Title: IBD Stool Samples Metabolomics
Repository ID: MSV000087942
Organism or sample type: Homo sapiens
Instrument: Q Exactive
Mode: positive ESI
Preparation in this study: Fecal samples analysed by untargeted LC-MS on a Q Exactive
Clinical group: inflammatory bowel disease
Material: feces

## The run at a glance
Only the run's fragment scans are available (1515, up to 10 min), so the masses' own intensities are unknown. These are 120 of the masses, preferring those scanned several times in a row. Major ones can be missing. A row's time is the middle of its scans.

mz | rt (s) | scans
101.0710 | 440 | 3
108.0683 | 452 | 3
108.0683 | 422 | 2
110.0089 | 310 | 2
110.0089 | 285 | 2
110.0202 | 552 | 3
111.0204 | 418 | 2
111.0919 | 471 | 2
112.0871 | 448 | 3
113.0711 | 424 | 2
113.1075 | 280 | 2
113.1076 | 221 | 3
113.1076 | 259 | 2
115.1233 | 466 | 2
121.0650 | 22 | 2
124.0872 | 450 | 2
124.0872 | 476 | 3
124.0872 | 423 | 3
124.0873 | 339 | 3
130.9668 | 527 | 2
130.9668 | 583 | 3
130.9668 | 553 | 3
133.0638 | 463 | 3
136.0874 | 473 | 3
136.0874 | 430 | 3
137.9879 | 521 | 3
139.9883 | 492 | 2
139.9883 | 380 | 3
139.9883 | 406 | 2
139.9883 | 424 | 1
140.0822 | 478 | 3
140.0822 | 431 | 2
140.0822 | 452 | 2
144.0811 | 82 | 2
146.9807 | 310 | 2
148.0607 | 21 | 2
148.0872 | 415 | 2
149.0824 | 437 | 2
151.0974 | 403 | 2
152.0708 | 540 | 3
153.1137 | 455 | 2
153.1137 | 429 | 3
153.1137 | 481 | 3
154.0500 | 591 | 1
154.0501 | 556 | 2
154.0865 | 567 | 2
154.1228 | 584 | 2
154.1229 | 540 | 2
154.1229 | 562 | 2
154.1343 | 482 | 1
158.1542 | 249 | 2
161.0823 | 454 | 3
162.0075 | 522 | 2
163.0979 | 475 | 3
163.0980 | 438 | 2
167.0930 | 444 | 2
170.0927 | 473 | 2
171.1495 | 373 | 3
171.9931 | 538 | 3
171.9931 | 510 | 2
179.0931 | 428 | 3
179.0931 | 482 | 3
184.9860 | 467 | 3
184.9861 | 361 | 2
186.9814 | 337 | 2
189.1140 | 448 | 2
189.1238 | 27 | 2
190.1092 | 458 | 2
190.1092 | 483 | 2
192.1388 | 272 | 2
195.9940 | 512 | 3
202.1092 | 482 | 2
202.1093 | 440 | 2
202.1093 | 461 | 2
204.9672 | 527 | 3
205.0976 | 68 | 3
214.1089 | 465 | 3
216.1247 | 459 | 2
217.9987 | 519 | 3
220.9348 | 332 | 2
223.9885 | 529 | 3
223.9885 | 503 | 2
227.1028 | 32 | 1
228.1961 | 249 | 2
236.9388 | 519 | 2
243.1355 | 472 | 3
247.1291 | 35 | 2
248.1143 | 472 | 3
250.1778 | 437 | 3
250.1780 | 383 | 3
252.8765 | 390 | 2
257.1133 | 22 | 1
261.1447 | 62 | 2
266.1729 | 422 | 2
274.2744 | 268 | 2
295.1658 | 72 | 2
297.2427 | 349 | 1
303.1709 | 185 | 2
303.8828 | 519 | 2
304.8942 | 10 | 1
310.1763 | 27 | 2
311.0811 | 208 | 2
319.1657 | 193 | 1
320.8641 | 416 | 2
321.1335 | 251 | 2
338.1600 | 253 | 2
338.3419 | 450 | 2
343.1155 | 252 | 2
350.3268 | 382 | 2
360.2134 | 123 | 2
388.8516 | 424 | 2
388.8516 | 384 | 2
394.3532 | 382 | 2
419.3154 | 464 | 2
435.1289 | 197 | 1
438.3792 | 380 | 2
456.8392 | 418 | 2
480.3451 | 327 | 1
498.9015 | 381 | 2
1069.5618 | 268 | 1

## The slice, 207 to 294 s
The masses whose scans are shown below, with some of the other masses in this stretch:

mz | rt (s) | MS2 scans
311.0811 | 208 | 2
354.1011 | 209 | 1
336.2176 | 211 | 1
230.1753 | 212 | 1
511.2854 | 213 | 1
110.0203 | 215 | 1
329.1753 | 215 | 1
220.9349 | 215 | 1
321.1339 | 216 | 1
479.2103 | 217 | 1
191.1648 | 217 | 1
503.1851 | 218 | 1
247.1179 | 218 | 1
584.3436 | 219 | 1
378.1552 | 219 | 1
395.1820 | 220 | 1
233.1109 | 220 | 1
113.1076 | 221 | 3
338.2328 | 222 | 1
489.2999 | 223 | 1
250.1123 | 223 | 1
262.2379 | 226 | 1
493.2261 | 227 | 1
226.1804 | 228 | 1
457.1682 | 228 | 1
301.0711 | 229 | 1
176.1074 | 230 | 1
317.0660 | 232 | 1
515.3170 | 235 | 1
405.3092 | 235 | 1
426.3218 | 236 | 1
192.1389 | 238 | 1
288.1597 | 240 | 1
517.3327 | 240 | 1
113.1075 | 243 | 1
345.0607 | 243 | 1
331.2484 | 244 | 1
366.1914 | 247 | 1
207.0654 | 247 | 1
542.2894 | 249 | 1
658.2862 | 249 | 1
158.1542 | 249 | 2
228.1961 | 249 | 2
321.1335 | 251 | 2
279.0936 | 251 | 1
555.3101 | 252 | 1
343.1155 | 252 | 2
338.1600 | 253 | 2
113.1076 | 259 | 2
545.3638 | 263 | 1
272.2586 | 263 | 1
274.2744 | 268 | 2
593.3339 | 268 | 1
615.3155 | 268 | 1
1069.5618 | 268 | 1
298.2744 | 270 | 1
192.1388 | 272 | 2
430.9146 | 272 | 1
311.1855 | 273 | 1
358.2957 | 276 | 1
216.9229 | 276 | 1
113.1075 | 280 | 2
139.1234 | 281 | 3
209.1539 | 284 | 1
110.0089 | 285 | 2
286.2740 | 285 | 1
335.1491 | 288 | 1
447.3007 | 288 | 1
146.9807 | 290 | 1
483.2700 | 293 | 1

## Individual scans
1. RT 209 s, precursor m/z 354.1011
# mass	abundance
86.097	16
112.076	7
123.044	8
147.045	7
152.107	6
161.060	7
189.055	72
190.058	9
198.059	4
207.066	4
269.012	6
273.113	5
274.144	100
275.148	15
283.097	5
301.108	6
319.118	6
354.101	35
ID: Likely formula C16H19NO6S ([M+H]+, ion C16H20NO6S+). (p = 0.95).
Peak assignments:
- 354.101 C16H20NO6S+ precursor
- 274.144 C16H20NO3+ (SO3 lost)
- 273.113 C16H17O4+ (H3NO2S lost)
- 269.012 C11H9O6S+ (C5H11N lost)
- 207.066 C11H11O4+
- 198.059 C9H12NO2S+
- 189.055 C11H9O3+
- 161.060 C10H9O2+
- 152.107 C9H14NO+
- 147.045 C9H7O2+
- 123.044 C7H7O2+
- 112.076 C6H10NO+
- 86.097 C5H12N+
Chance of each structure for C16H19NO6S [M+H]+:
- O=C(C=CC=Cc1ccc(O)c(OS(=O)(=O)O)c1)N1CCCCC1 (in silico), p=0.08
- O=C(C=CC=Cc1ccc(OS(=O)(=O)O)c(O)c1)N1CCCCC1 (in silico), p=0.07
- not listed, p=0.85

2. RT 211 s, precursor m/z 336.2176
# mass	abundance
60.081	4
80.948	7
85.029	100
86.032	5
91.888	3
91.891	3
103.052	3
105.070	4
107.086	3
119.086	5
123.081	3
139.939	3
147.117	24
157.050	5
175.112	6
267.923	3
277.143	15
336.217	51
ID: Ion formula C19H30NO4+; adduct and structure open. (p = 1.00). Class: Fatty Acyls.
Peak assignments:
- 336.217 C19H30NO4+ precursor
- 175.112 C12H15O+
- 157.050 C7H9O4+
- 147.117 C11H15+
- 119.086 C9H11+
- 105.070 C8H9+
- 85.029 C4H5O2+
- 60.081 C3H10N+

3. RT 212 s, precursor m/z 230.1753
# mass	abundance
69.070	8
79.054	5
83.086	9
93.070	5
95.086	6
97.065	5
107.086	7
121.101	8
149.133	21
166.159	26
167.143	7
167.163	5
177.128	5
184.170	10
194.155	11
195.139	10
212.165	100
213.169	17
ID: Likely formula C12H23NO3 ([M+H]+, ion C12H24NO3+). (p = 0.96). Class: Fatty Acyls.
Peak assignments:
- 212.165 C12H22NO2+ (H2O lost)
- 195.139 C12H19O2+ (H2O + NH3 lost)
- 194.155 C12H20NO+ (2 H2O lost)
- 184.170 C11H22NO+ (CH2O2 lost)
- 177.128 C12H17O+ (2 H2O + NH3 lost)
- 167.143 C11H19O+ (CH5NO2 lost)
- 166.159 C11H20N+ (CH2O2 + H2O lost)
- 149.133 C11H17+
- 121.101 C9H13+
- 107.086 C8H11+
- 97.065 C6H9O+
- 95.086 C7H11+
- 93.070 C7H9+
- 83.086 C6H11+
- 79.054 C6H7+
- 69.070 C5H9+
Chance of each structure for C12H23NO3 [M+H]+:
- 12-amino-12-oxododecanoic acid, NC(=O)CCCCCCCCCCC(=O)O (in silico), p=0.21
- not listed, p=0.79

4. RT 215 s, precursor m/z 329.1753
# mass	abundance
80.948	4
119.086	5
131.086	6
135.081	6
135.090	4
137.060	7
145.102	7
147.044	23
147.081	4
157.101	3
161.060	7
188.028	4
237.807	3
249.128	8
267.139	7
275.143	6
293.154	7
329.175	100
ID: Likely formula C20H24O4 ([M+H]+, ion C20H25O4+). (p = 0.73).
Peak assignments:
- 329.175 C20H25O4+ precursor
- 293.154 C20H21O2+ (2 H2O lost)
- 275.143 C20H19O+ (3 H2O lost)
- 267.139 C18H19O2+ (C2H6O2 lost)
- 249.128 C18H17O+
- 161.060 C10H9O2+
- 157.101 C12H13+
- 147.081 C10H11O+
- 147.044 C9H7O2+
- 145.102 C11H13+
- 137.060 C8H9O2+
- 135.081 C9H11O+
- 131.086 C10H11+
- 119.086 C9H11+

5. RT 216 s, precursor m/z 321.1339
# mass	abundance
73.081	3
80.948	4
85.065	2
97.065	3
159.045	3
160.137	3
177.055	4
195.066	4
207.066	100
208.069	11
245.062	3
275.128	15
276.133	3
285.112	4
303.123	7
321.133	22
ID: Putatively mycophenolic acid (C17H20O6, [M+H]+): COc1c(C)c2c(c(O)c1CC=C(C)CCC(=O)O)C(=O)OC2.
Peak assignments:
- 321.133 C17H21O6+ precursor
- 303.123 C17H19O5+ (H2O lost)
- 285.112 C17H17O4+ (2 H2O lost)
- 275.128 C16H19O4+ (CH2O2 lost)
- 207.066 C11H11O4+ from *Cc1c(O)c2c(c(C)c1OC)COC2=O
- 195.066 C10H11O4+ from *c1c(O)c2c(c(C)c1OC)COC2=O
- 177.055 C10H9O3+
- 159.045 C10H7O2+

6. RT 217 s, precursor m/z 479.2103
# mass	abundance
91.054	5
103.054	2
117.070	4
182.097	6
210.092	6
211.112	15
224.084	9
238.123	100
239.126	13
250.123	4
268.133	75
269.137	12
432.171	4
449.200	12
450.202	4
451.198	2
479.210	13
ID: Likely formula C28H31ClN2O3 ([M+H]+, ion C28H32ClN2O3+). (p = 0.99). Class: Benzene and substituted derivatives.
Peak assignments:
- 479.210 C28H32ClN2O3+ precursor
- 449.200 C27H30ClN2O2+ (CH2O lost)
- 268.133 C17H18NO2+
- 238.123 C16H16NO+
- 224.084 C12H15ClNO+
- 211.112 C15H15O+
- 210.092 C14H12NO+
- 182.097 C13H12N+
- 91.054 C7H7+

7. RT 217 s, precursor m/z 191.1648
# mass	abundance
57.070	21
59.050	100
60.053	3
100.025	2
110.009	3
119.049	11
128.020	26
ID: Likely formula C10H22O3 ([M+H]+, ion C10H23O3+). (p = 0.91).
Peak assignments:
- 59.050 C3H7O+
- 57.070 C4H9+
Chance of each structure for C10H22O3 [M+H]+:
- 1-(1-butoxypropan-2-yloxy)propan-2-ol, CCCCOCC(C)OCC(C)O, p=0.27
- 2-(2-butoxypropoxy)propan-1-ol, CCCCOC(C)COC(C)CO, p=0.05
- 3-(3-butoxypropoxy)propan-1-ol, CCCCOCCCOCCCO (in silico), p=0.03
- 1-(2-butoxypropoxy)propan-2-ol, CCCCOC(C)COCC(C)O, p=0.03
- not listed, p=0.62

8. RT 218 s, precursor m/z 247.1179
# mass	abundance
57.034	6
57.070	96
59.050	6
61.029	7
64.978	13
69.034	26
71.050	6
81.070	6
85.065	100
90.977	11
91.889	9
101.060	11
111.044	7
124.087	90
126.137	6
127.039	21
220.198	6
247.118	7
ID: Losses from the precursor: C6H10O4 to 101.060, C6H10O5 to 85.065. By mass alone: 127.039 C6H7O3+, 124.087 C6H10N3+, 111.044 C6H7O2+, 101.060 C5H9O2+, 85.065 C5H9O+, 81.070 C6H9+, 71.050 C4H7O+, 69.034 C4H5O+, 61.029 C2H5O2+, 59.050 C3H7O+, 57.070 C4H9+, 57.034 C3H5O+. No formula scored well. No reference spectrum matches.

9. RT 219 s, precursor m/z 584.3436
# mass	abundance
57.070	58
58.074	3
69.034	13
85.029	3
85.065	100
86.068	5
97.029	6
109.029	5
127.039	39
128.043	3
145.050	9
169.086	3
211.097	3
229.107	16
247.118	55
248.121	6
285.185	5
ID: Tentatively C=C1C2CCC3C4(C)CC(OC5OC(CO)C(O)C(O)C5OC(=O)CC(C)C)CC(C(=O)O)C4CCC3(C2)C1O or a related isomer (C30H46O10, [M+NH4]+). (p = 0.51).
Peak assignments:
- 285.185 C19H25O2+
- 247.118 C11H19O6+
- 229.107 C11H17O5+
- 145.050 C6H9O4+
- 127.039 C6H7O3+
- 109.029 C6H5O2+
- 97.029 C5H5O2+
- 85.065 C5H9O+
- 69.034 C4H5O+
- 57.070 C4H9+
Chance of each structure for C30H46O10 [M+NH4]+:
- C=C1C2CCC3C4(C)CC(OC5OC(CO)C(O)C(O)C5OC(=O)CC(C)C)CC(C(=O)O)C4CCC3(C2)C1O, p=0.33
- C=C1C2CCC3C4(C)CC(OC5OC(COC(=O)CC(C)C)C(O)C(O)C5O)CC(C(=O)O)C4CCC3(C2)C1O, p=0.14
- not listed, p=0.53

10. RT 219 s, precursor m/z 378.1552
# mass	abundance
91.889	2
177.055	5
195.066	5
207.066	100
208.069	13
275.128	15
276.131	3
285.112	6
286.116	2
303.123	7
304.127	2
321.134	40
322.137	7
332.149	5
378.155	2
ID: Ion formula C19H24NO7+; adduct and structure open. (p = 1.00).
Peak assignments:
- 378.155 C19H24NO7+ precursor
- 332.149 C18H22NO5+ (CH2O2 lost)
- 321.134 C17H21O6+ (C2H3NO lost)
- 303.123 C17H19O5+ (C2H5NO2 lost)
- 285.112 C17H17O4+ (C2H7NO3 lost)
- 275.128 C16H19O4+
- 207.066 C11H11O4+
- 195.066 C10H11O4+
- 177.055 C10H9O3+

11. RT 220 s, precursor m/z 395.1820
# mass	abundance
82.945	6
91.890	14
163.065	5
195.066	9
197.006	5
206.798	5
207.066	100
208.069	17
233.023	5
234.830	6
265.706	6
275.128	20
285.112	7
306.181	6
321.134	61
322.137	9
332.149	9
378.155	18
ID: Ion formula C19H27N2O7+; adduct and structure open. (p = 0.92).
Peak assignments:
- 378.155 C19H24NO7+ (NH3 lost)
- 332.149 C18H22NO5+ (CH5NO2 lost)
- 321.134 C17H21O6+ (C2H6N2O lost)
- 285.112 C17H17O4+
- 275.128 C16H19O4+
- 207.066 C11H11O4+
- 195.066 C10H11O4+
Chance of each structure:
- COc1c(C)c2c(c(O)c1CC=C(C)CCC(=O)NCC(=O)O)C(=O)OC2 as [M+NH4]+, p=0.22
- COc1c(C)c2c(c(O)c1CC=C(C)CCC(=O)NCCN(O)O)C(=O)OC2 as [M+H]+, p=0.16
- not listed, p=0.62

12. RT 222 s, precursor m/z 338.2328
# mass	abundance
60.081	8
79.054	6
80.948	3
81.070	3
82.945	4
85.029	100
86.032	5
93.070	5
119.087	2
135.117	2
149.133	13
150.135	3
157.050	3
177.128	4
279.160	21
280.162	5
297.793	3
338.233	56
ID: Lipid: CAR 12:3 (C19H31NO4, [M+H]+).
Peak assignments:
- 338.233 C19H32NO4+ precursor
- 279.160 C16H23O4+ (C3H9N lost)
- 177.128 C12H17O+
- 149.133 C11H17+
- 93.070 C7H9+
- 85.029 C4H5O2+
- 79.054 C6H7+
- 60.081 C3H10N+

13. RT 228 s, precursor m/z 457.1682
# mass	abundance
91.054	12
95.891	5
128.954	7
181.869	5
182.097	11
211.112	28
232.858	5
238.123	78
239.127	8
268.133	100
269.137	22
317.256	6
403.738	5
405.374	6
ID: By mass alone: 91.054 C7H7+. No formula scored well. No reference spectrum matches.

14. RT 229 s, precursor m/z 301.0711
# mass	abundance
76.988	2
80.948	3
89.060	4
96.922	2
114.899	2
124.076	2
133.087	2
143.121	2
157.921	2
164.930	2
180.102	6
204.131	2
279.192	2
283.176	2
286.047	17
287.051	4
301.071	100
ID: Ion formula C16H13O6+; adduct and structure open.

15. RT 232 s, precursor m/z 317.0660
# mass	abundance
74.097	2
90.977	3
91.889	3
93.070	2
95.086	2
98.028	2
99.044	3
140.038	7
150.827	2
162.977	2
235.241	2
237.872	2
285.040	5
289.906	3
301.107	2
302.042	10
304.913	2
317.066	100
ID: Ion formula C16H13O7+; adduct and structure open.

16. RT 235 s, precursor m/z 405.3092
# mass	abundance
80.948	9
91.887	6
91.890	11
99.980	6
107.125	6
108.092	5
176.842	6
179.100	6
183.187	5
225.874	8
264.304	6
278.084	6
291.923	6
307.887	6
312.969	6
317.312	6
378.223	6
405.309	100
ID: Ion formula C22H42N2NaO3+; adduct and structure open. Another ion of the same compound would help confirm this.

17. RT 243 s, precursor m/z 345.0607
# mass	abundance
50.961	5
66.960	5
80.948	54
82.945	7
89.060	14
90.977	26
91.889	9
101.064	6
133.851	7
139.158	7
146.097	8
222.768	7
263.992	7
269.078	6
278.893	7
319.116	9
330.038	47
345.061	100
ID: Ion formula C17H13O8+; adduct and structure open. A better scan would help confirm this.

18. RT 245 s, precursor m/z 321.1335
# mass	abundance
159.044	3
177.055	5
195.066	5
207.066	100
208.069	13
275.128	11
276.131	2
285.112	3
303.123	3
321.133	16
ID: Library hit: mycophenolic acid; C17H20O6; [M+H]+; COc1c(C)c2c(c(O)c1CC=C(C)CCC(=O)O)C(=O)OC2. Belongs to Isocoumarans.
Peak assignments:
- 321.133 C17H21O6+ precursor
- 303.123 C17H19O5+ (H2O lost)
- 285.112 C17H17O4+ (2 H2O lost)
- 275.128 C16H19O4+ (CH2O2 lost)
- 207.066 C11H11O4+ from *Cc1c(O)c2c(c(C)c1OC)COC2=O
- 195.066 C10H11O4+ from *c1c(O)c2c(c(C)c1OC)COC2=O
- 177.055 C10H9O3+
- 159.044 C10H7O2+

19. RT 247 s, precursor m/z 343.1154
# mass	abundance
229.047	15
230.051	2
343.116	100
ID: Comes out with scan 18, and the two masses fit one molecule, C17H20O6, as [M+H]+ there and [M+Na]+ here. [M+Na]+ of C17H20O6; probably mycophenolic acid, COc1c(C)c2c(c(O)c1CC=C(C)CCC(=O)O)C(=O)OC2 or a near isomer. (p = 0.83).
Peak assignments:
- 343.116 C17H20NaO6+ precursor
- 229.047 C11H10NaO4+
Chance of each structure for C17H20O6 [M+Na]+:
- mycophenolic acid, COc1c(C)c2c(c(O)c1CC=C(C)CCC(=O)O)C(=O)OC2, p=0.28
- COc1c(C)c2c(c(O)c1CCC1(C)CCC(=O)O1)C(=O)OC2, p=0.04
- not listed, p=0.68

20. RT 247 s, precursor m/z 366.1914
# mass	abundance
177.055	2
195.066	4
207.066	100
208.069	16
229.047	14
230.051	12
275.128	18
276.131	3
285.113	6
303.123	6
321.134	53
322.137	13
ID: Ion formula C19H28NO6+; adduct and structure open. (p = 0.91).
Peak assignments:
- 321.134 C17H21O6+ (C2H7N lost)
- 303.123 C17H19O5+
- 285.113 C17H17O4+
- 275.128 C16H19O4+ (C3H9NO2 lost)
- 207.066 C11H11O4+
- 195.066 C10H11O4+

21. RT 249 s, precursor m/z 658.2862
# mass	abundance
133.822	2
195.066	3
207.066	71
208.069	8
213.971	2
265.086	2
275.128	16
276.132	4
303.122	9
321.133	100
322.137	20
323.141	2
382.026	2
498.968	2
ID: Elutes with scan 18, and the two masses fit one molecule, C17H20O6, as [M+H]+ there and [2M+NH4]+ here. Tentatively mycophenolic acid, COc1c(C)c2c(c(O)c1CC=C(C)CCC(=O)O)C(=O)OC2 (C17H20O6, [2M+NH4]+). (p = 0.58). Class: Isocoumarans. Another ion of the same compound would help confirm this.
Peak assignments:
- 321.133 C17H21O6+
- 303.122 C17H19O5+
- 275.128 C16H19O4+
- 207.066 C11H11O4+

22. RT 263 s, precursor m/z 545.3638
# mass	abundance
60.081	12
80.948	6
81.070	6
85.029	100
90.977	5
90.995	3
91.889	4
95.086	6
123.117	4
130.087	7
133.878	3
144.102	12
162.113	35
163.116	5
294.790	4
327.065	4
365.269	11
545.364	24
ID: By mass alone: 162.113 C7H16NO3+, 144.102 C7H14NO2+, 130.087 C6H12NO2+, 95.086 C7H11+, 85.029 C4H5O2+, 81.070 C6H9+, 60.081 C3H10N+. Commonly read as 85.029 (the acylcarnitine marker), though other structures fit. No formula scored well. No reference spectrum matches.

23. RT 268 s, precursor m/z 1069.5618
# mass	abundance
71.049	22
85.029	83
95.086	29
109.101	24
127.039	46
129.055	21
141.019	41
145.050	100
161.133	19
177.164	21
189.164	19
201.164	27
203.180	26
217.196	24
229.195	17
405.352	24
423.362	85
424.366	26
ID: [M+H]+ of C54H84O21; probably Soyasaponin bg, CC1=C(O)C(=O)CC(OC2CC(C)(C)CC3C4=CCC5C6(C)CCC(OC7OC(C(=O)O)C(O)C(O)C7OC7OC(CO)C(O)C(O)C7OC7OC(C)C(O)C(O)C7O)C(C)(CO)C6CCC5(C)C4(C)CCC23C)O1 or a near isomer. (p = 0.89).
Peak assignments:
- 423.362 C30H47O+
- 405.352 C30H45+
- 229.195 C17H25+
- 217.196 C16H25+
- 203.180 C15H23+
- 201.164 C15H21+
- 189.164 C14H21+
- 177.164 C13H21+
- 161.133 C12H17+
- 145.050 C6H9O4+
- 141.019 C6H5O4+
- 129.055 C6H9O3+
- 127.039 C6H7O3+
- 109.101 C8H13+
- 95.086 C7H11+
- 85.029 C4H5O2+
- 71.049 C4H7O+
Chance of each structure:
- Soyasaponin bg, CC1=C(O)C(=O)CC(OC2CC(C)(C)CC3C4=CCC5C6(C)CCC(OC7OC(C(=O)O)C(O)C(O)C7OC7OC(CO)C(O)C(O)C7OC7OC(C)C(O)C(O)C7O)C(C)(CO)C6CCC5(C)C4(C)CCC23C)O1 as [M+H]+, p=0.21
- Primulic acid, CC1OC(OC2C(OC3CCC4(C)C(CCC5(C)C4CC=C4C6CC(C)(C)CCC6(CO)C(O)CC45C)C3(C)C)OC(C(=O)O)C(OC3OC(COC4OC(CO)C(O)C(O)C4O)C(O)C(O)C3O)C2O)C(O)C(O)C1O as [M+H-2H2O]+, p=0.03
- not listed, p=0.76

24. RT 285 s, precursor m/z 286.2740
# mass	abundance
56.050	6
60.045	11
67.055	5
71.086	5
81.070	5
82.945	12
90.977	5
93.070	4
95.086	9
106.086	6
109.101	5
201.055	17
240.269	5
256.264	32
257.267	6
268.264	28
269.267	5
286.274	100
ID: Best ion formula, uncertain: C17H36NO2+. (p = 0.89).
Peak assignments:
- 286.274 C17H36NO2+ precursor
- 268.264 C17H34NO+ (H2O lost)
- 256.264 C16H34NO+ (CH2O lost)
- 240.269 C16H34N+ (CH2O2 lost)
- 109.101 C8H13+
- 106.086 C4H12NO2+
- 95.086 C7H11+
- 93.070 C7H9+
- 81.070 C6H9+
- 71.086 C5H11+
- 67.055 C5H7+
- 60.045 C2H6NO+
- 56.050 C3H6N+

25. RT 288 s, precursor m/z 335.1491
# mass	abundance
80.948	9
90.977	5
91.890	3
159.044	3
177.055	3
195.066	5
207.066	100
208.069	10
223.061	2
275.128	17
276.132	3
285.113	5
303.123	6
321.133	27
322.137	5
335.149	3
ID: [M+H]+ of C18H22O6; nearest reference COC(=O)CCC(C)=CCc1c(O)c2c(c(C)c1OC)COC2=O, or a close isomer.
Peak assignments:
- 335.149 C18H23O6+ precursor
- 321.133 C17H21O6+ (CH2 lost)
- 303.123 C17H19O5+ (CH4O lost)
- 285.113 C17H17O4+
- 275.128 C16H19O4+ (C2H4O2 lost)
- 223.061 C11H11O5+
- 207.066 C11H11O4+
- 195.066 C10H11O4+
- 177.055 C10H9O3+
- 159.044 C10H7O2+

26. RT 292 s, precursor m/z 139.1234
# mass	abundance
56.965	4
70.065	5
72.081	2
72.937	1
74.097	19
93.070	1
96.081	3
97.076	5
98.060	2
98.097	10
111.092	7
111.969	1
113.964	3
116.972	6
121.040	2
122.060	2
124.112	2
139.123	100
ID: Best ion formula, uncertain: C8H15N2+. A better scan would help confirm this. (p = 0.86).
Peak assignments:
- 139.123 C8H15N2+ precursor
- 111.092 C6H11N2+ (C2H4 lost)
- 98.097 C6H12N+ (C2H3N lost)
- 97.076 C5H9N2+ (C3H6 lost)
- 96.081 C6H10N+ (C2H5N lost)
- 93.070 C7H9+ (CH6N2 lost)
- 74.097 C4H12N+ (C4H3N lost)
- 72.081 C4H10N+ (C4H5N lost)
- 70.065 C4H8N+ (C4H7N lost)

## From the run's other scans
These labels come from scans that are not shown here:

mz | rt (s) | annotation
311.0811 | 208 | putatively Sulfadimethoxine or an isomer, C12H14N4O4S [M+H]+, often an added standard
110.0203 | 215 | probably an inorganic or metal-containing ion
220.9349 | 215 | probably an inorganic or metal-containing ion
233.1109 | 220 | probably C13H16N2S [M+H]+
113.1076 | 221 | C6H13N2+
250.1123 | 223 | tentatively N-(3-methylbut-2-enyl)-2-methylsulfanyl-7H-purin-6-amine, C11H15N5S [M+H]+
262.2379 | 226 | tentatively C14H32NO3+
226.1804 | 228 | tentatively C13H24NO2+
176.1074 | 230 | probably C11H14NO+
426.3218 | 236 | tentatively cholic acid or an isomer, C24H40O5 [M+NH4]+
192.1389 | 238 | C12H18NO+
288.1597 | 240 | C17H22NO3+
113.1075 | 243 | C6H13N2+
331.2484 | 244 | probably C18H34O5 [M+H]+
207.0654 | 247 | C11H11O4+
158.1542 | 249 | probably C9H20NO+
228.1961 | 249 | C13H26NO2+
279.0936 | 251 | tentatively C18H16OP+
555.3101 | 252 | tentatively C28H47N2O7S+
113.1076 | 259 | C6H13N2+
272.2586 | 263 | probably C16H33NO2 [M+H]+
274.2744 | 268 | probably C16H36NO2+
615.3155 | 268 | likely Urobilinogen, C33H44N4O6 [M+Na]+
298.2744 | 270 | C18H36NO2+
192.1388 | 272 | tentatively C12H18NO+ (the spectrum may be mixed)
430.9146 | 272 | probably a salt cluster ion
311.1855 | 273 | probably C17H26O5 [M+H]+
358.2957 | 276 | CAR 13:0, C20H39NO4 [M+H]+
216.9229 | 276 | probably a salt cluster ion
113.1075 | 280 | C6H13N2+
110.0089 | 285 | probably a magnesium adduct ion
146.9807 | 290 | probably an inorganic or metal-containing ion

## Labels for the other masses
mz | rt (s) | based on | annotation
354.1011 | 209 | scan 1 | probably C16H19NO6S [M+H]+
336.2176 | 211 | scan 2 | C19H30NO4+
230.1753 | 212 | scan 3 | probably C12H23NO3 [M+H]+
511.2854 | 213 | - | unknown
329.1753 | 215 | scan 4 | probably C20H24O4 [M+H]+
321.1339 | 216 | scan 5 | putatively mycophenolic acid, C17H20O6 [M+H]+
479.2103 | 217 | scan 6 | probably C28H31ClN2O3 [M+H]+
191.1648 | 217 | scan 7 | probably C10H22O3 [M+H]+
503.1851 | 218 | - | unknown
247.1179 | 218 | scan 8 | unknown
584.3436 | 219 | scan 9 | tentatively C=C1C2CCC3C4(C)CC(OC5OC(CO)C(O)C(O)C5OC(=O)CC(C)C)CC(C(=O)O)C4CCC3(C2)C1O or an isomer, C30H46O10 [M+NH4]+
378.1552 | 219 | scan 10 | C19H24NO7+
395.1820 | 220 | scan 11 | C19H27N2O7+
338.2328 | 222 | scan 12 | CAR 12:3, C19H31NO4 [M+H]+
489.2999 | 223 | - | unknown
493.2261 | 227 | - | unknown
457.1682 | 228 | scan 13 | unknown
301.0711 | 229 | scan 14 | probably C16H13O6+
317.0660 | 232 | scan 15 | probably C16H13O7+
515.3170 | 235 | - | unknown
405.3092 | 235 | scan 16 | probably C22H42N2NaO3+
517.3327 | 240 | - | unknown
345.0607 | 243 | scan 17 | probably C17H13O8+
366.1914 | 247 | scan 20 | C19H28NO6+
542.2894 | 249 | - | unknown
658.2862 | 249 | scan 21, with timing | probably [2M+NH4]+ of the molecule that gives 321.1335 (putatively mycophenolic acid)
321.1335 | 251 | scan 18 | putatively mycophenolic acid, C17H20O6 [M+H]+
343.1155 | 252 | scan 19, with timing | probably [M+Na]+ of the molecule that gives 321.1335 (putatively mycophenolic acid)
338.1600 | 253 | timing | probably [M+NH4]+ of the molecule that gives 321.1335 (putatively mycophenolic acid)
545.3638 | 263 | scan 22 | unknown
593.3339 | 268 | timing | probably [M+H]+ of the molecule that gives 615.3155 (likely Urobilinogen)
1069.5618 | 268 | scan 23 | likely Soyasaponin bg or an isomer, C54H84O21 [M+H]+
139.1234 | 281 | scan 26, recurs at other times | tentatively C8H15N2+ (perhaps background, or a peak's tail)
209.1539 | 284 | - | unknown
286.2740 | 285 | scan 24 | tentatively C17H36NO2+
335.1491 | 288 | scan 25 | tentatively COC(=O)CCC(C)=CCc1c(O)c2c(c(C)c1OC)COC2=O or an isomer, C18H22O6 [M+H]+
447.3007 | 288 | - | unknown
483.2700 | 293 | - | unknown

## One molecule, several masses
- At 251 s, 4 masses probably come from one molecule, putatively mycophenolic acid (C17H20O6): 321.1335 [M+H]+, 343.1155 [M+Na]+, 338.1600 [M+NH4]+ and 658.2862 [2M+NH4]+.
- At 268 s, 2 masses probably come from one molecule, likely Urobilinogen (C33H44N4O6): 615.3155 [M+Na]+ and 593.3339 [M+H]+.